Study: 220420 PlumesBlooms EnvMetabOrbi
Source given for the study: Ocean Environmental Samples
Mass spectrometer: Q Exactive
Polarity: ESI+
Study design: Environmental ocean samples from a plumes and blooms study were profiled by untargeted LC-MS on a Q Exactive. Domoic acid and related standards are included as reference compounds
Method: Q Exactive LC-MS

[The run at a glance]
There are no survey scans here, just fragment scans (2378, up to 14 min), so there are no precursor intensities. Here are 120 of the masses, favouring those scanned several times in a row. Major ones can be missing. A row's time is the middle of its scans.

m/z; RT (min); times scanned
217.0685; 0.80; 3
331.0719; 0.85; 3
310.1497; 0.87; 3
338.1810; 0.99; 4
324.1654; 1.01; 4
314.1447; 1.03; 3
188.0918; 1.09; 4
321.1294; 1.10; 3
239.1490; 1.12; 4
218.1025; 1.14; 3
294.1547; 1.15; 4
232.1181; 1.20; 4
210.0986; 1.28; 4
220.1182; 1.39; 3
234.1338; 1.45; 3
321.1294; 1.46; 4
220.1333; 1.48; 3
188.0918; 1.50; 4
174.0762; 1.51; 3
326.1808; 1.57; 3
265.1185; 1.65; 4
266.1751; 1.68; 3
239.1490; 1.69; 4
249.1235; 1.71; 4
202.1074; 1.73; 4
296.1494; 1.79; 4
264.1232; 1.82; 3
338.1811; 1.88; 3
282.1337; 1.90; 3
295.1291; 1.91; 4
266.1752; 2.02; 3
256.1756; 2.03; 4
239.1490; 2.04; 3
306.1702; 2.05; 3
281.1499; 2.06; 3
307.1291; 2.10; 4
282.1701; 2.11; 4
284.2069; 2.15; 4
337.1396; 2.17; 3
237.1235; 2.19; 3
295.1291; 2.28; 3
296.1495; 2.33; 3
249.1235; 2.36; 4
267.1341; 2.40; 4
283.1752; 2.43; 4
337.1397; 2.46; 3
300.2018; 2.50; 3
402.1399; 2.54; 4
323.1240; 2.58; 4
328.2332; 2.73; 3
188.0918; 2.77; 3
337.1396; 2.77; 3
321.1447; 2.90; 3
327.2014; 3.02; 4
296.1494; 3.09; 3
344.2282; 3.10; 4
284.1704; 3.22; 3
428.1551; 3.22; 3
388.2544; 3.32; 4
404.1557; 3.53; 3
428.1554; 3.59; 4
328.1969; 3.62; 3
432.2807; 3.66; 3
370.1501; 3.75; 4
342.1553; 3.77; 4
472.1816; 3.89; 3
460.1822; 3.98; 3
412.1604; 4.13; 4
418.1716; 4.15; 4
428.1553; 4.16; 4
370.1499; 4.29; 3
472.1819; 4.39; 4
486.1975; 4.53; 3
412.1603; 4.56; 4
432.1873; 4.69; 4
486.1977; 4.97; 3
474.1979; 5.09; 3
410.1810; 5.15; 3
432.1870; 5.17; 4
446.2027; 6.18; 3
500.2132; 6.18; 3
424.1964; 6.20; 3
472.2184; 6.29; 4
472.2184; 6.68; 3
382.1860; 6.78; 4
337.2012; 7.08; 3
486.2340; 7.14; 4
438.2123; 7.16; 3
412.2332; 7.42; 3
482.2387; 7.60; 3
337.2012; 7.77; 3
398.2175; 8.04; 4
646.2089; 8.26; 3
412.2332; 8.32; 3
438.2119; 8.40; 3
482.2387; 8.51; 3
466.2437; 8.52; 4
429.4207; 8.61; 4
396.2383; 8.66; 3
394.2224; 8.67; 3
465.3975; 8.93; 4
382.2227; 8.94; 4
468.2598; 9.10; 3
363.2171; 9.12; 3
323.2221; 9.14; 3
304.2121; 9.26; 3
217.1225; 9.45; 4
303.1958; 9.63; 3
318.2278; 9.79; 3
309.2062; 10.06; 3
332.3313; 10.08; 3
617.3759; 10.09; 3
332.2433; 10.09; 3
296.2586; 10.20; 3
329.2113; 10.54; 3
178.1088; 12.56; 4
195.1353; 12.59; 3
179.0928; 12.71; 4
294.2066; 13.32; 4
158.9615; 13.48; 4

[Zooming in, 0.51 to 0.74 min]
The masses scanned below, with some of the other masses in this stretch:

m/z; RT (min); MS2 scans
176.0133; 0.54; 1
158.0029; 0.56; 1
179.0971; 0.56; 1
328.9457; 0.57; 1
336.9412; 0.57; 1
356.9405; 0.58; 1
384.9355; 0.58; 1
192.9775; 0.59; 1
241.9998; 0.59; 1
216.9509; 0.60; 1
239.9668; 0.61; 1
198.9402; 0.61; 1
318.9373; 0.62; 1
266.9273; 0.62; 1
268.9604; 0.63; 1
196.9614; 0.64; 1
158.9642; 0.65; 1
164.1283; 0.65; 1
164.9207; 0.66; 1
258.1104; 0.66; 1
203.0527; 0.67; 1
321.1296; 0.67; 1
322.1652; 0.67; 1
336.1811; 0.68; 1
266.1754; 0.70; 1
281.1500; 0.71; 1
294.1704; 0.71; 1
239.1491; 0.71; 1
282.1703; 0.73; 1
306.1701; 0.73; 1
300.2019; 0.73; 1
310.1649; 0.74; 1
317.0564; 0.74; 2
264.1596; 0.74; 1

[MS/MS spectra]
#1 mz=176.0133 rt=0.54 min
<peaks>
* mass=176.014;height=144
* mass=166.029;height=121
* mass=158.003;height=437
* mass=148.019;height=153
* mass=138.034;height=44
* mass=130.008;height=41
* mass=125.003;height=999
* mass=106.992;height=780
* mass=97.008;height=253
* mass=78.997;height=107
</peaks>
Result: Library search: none. No confident formula. Mass differences fit H2O to 158.003, CO to 148.019.

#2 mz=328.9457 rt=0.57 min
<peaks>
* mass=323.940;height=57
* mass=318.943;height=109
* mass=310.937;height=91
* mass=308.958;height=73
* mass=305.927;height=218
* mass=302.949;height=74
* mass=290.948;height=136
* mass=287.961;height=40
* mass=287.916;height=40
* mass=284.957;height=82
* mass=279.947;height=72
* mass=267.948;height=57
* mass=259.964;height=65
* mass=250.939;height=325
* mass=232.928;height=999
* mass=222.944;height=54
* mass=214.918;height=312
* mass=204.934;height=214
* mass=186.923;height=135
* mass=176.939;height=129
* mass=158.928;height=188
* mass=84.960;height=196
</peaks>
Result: Reads as inorganic or metal-containing ion.

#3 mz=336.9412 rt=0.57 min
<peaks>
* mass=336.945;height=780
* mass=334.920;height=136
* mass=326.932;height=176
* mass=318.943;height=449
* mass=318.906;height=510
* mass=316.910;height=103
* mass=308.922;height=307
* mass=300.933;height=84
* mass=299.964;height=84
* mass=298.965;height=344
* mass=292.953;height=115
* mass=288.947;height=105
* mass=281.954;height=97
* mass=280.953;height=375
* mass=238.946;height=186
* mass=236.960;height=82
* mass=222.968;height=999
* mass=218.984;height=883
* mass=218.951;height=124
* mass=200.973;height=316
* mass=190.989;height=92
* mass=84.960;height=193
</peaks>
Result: Reads as inorganic or metal-containing ion.

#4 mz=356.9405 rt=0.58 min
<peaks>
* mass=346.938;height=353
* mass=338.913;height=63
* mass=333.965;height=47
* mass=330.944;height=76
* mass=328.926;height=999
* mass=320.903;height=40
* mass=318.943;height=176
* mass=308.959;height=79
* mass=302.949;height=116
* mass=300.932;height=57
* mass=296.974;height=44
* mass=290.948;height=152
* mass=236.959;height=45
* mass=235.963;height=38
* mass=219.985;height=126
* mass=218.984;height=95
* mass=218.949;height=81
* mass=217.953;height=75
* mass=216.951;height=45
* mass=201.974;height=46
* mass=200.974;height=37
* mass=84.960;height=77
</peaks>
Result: Reads as inorganic or metal-containing ion.

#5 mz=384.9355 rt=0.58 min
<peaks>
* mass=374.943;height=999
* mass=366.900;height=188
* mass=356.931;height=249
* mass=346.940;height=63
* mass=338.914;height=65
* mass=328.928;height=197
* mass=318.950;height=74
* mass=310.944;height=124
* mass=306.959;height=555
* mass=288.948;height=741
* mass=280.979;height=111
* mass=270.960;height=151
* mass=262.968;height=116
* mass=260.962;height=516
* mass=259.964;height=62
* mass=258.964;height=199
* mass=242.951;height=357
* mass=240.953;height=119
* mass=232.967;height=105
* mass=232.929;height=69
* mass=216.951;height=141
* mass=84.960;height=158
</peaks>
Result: Reads as inorganic or metal-containing ion.

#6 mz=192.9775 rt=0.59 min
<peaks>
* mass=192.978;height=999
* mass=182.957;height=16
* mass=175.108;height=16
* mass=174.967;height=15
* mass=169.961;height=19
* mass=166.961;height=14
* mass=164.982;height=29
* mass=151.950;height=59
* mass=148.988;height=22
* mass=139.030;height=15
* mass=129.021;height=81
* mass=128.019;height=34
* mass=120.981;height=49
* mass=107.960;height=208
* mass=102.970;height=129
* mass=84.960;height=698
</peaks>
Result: Probably not a sample metabolite as such: calcium adduct ion, CaC3H4N3O3Na+.

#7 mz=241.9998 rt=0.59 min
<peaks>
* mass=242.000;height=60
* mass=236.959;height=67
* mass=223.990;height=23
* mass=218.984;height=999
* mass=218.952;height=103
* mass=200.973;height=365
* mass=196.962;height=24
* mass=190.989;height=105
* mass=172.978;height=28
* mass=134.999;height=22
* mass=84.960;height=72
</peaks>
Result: Reads as inorganic or metal-containing ion.

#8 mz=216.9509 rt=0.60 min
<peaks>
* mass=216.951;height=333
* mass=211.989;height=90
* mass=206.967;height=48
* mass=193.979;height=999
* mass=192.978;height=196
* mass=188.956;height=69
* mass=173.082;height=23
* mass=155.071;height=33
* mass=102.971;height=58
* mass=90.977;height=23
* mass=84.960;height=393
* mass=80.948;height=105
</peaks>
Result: Reads as inorganic or metal-containing ion.

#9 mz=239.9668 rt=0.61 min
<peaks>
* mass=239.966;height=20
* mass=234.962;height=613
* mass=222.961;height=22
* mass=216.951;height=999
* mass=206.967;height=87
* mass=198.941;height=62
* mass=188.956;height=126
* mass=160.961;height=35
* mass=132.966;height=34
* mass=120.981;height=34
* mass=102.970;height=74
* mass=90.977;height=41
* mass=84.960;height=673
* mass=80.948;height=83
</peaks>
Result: Reads as inorganic or metal-containing ion.

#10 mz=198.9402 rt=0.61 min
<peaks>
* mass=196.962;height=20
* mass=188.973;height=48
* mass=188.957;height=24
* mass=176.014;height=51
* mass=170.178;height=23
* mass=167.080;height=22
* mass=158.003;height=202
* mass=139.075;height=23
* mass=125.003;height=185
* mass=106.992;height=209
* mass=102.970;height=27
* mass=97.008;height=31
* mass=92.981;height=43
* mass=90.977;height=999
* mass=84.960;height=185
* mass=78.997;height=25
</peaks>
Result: Reads as inorganic or metal-containing ion. This scan alone may not settle the call.

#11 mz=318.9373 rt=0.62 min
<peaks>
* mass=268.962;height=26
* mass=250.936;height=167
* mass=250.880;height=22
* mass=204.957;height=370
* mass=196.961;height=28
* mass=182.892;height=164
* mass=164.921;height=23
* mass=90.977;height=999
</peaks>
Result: Reads as inorganic or metal-containing ion.

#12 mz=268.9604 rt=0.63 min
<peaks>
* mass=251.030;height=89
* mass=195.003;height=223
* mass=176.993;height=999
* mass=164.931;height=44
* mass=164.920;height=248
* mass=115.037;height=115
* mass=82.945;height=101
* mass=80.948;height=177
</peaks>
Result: Reads as inorganic or metal-containing ion.

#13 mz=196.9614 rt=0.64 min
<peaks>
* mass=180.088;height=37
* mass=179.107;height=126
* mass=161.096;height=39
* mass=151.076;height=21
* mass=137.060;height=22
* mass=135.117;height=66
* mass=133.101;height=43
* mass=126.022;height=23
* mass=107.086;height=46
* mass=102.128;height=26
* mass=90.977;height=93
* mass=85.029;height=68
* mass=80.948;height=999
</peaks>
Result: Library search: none. No confident formula.

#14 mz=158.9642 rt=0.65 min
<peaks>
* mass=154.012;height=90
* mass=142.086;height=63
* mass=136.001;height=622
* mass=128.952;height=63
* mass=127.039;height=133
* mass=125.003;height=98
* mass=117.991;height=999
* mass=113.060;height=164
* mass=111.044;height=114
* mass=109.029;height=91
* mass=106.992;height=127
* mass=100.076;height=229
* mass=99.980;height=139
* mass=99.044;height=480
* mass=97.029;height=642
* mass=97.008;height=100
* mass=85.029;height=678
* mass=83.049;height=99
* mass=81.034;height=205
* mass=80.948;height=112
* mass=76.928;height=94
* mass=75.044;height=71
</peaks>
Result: Reads as salt cluster ion. This scan alone may not settle the call.

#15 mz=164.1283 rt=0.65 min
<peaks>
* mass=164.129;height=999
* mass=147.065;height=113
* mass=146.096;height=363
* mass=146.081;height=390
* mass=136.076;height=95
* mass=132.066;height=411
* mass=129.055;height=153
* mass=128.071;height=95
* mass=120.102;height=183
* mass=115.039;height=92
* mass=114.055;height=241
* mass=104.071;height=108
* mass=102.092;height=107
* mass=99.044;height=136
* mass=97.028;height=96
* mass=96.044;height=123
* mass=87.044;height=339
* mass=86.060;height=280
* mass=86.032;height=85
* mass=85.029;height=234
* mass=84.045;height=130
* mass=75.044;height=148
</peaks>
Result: Tentative composition C7H18NO3+.

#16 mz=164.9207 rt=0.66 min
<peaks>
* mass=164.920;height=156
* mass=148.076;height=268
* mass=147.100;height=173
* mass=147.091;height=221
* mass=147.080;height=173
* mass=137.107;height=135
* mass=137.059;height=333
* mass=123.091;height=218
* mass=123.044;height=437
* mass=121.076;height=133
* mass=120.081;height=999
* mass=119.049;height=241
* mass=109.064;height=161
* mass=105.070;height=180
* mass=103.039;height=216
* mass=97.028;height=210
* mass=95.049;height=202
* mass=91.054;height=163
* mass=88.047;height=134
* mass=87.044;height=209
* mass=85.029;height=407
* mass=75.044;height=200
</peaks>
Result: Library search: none. No confident formula.

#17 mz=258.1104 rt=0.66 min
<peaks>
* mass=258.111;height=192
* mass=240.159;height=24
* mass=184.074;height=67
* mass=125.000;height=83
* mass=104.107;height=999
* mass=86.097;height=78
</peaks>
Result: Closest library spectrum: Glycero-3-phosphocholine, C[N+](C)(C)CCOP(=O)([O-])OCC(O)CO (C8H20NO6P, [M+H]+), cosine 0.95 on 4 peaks; too weak to name it. Formula candidates: C8H21NO6P+, score 0.59; C10H21KNO4+, score 0.19; C13H17NNaO3+, score 0.08. Assuming C8H21NO6P+: peaks explained: 184.074 C5H15NO4P+, 125.000 C2H6O4P+, 104.107 C5H14NO+, 86.097 C5H12N+.

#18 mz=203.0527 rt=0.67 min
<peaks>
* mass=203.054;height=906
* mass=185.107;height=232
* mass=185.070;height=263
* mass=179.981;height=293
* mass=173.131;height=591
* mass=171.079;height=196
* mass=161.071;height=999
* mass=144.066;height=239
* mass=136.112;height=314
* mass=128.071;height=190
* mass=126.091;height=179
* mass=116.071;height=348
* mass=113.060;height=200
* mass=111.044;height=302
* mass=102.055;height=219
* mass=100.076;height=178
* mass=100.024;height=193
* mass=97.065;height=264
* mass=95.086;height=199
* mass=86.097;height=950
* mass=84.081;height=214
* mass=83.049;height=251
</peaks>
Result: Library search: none. No confident formula.

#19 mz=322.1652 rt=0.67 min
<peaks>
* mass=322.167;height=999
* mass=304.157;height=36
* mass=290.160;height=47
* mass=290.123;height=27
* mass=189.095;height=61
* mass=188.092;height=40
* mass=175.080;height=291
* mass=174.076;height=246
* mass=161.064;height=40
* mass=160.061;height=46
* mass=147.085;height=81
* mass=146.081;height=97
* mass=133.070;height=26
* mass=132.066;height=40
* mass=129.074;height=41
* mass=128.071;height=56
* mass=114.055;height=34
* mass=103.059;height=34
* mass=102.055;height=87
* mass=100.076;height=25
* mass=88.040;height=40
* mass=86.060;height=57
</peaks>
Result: Tentative composition C17H24NO5+. This ion alone may not settle the call.
Annotated peaks:
m/z 86.060 C4H8NO+
m/z 88.040 C3H6NO2+
m/z 100.076 C5H10NO+
m/z 102.055 C4H8NO2+
m/z 114.055 C5H8NO2+
m/z 128.071 C6H10NO2+
m/z 132.066 C5H10NO3+
m/z 146.081 C6H12NO3+
m/z 160.061 C6H10NO4+
m/z 174.076 C7H12NO4+
m/z 188.092 C8H14NO4+
m/z 322.167 precursor

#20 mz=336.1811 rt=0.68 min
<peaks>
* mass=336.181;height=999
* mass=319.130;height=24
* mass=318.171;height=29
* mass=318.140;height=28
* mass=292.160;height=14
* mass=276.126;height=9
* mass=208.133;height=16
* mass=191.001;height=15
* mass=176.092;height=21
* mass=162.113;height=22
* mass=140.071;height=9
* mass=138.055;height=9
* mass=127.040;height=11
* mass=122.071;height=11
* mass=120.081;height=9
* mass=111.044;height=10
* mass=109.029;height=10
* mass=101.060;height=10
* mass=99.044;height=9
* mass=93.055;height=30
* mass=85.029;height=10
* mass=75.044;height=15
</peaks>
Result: Likely formula C18H25NO5 ([M+H]+, ion C18H26NO5+).
Chance of each structure for C18H25NO5 [M+H]+:
Senecionine, CC=C1CC(C)C(C)(O)C(=O)OCC2=CCN3CCC(OC1=O)C23: 0.24
Neotriangularine, CC=C(C)C(=O)OC1CCN2CC=C(COC(=O)C(=CC)CO)C12: 0.05
CC=C1CC(C)C(C)(O)C(=O)OCC2=CCN3CC(CC23)OC1=O: 0.03
something else: 0.68
Annotated peaks:
m/z 75.044 C3H7O2+
m/z 85.029 C4H5O2+
m/z 93.055 C3H9O3+
m/z 99.044 C5H7O2+
m/z 101.060 C5H9O2+
m/z 109.029 C6H5O2+
m/z 111.044 C6H7O2+
m/z 120.081 C8H10N+
m/z 127.040 C6H7O3+
m/z 138.055 C7H8NO2+
m/z 140.071 C7H10NO2+
m/z 162.113 C7H16NO3+
m/z 176.092 C7H14NO4+
m/z 208.133 C12H18NO2+
m/z 318.171 C18H24NO4+ loss of H2O
m/z 336.181 precursor

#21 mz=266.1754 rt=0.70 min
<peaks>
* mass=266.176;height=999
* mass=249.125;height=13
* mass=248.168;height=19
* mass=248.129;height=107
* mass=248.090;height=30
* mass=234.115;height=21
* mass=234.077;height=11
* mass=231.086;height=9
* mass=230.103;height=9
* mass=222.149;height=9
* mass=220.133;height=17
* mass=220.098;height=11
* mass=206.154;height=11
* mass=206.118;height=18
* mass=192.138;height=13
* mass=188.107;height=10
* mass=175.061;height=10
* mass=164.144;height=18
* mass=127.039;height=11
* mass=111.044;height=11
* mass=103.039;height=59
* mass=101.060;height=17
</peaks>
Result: Tentative composition C15H24NO3+.

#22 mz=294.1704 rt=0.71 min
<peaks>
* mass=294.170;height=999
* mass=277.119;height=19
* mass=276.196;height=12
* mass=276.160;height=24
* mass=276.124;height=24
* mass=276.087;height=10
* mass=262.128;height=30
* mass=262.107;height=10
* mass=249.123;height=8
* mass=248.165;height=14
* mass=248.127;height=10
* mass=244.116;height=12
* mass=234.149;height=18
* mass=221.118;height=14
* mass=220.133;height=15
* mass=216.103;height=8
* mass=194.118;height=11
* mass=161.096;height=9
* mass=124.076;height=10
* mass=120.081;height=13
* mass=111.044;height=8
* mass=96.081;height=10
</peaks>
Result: Composition C16H24NO4+; not identified further.
Annotated peaks:
m/z 96.081 C6H10N+
m/z 111.044 C6H7O2+
m/z 120.081 C8H10N+
m/z 124.076 C7H10NO+
m/z 161.096 C11H13O+
m/z 194.118 C11H16NO2+
m/z 216.103 C13H14NO2+
m/z 220.133 C13H18NO2+ loss of C3H6O2
m/z 221.118 C13H17O3+ loss of C3H7NO
m/z 234.149 C14H20NO2+ loss of C2H4O2
m/z 248.165 C15H22NO2+ loss of CH2O2
m/z 276.160 C16H22NO3+ loss of H2O
m/z 294.170 precursor

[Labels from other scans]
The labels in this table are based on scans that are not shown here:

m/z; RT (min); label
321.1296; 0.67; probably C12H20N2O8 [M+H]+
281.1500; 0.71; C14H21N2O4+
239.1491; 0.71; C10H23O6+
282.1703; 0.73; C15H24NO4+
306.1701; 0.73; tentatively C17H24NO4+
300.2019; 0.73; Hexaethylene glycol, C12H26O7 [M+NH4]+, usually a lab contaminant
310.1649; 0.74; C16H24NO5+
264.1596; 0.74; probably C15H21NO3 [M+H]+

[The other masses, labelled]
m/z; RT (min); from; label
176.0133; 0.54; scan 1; no label
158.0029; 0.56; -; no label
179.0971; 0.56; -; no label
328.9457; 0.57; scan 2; probably an inorganic or metal-containing ion
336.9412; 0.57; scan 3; probably an inorganic or metal-containing ion
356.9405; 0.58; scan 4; probably an inorganic or metal-containing ion
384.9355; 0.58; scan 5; probably an inorganic or metal-containing ion
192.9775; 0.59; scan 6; probably a calcium adduct ion
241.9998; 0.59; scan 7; probably an inorganic or metal-containing ion
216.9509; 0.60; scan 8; probably an inorganic or metal-containing ion
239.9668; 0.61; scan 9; probably an inorganic or metal-containing ion
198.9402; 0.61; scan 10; probably an inorganic or metal-containing ion
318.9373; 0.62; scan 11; probably an inorganic or metal-containing ion
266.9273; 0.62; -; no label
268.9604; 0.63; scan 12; probably an inorganic or metal-containing ion
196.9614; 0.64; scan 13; no label
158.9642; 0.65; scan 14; probably a salt cluster ion
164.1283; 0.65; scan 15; tentatively C7H18NO3+
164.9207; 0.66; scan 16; no label
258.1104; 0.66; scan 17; no label
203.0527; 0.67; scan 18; no label
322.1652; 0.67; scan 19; tentatively C17H24NO5+
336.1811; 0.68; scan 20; probably C18H25NO5 [M+H]+
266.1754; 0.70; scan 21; tentatively C15H24NO3+
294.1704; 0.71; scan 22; C16H24NO4+
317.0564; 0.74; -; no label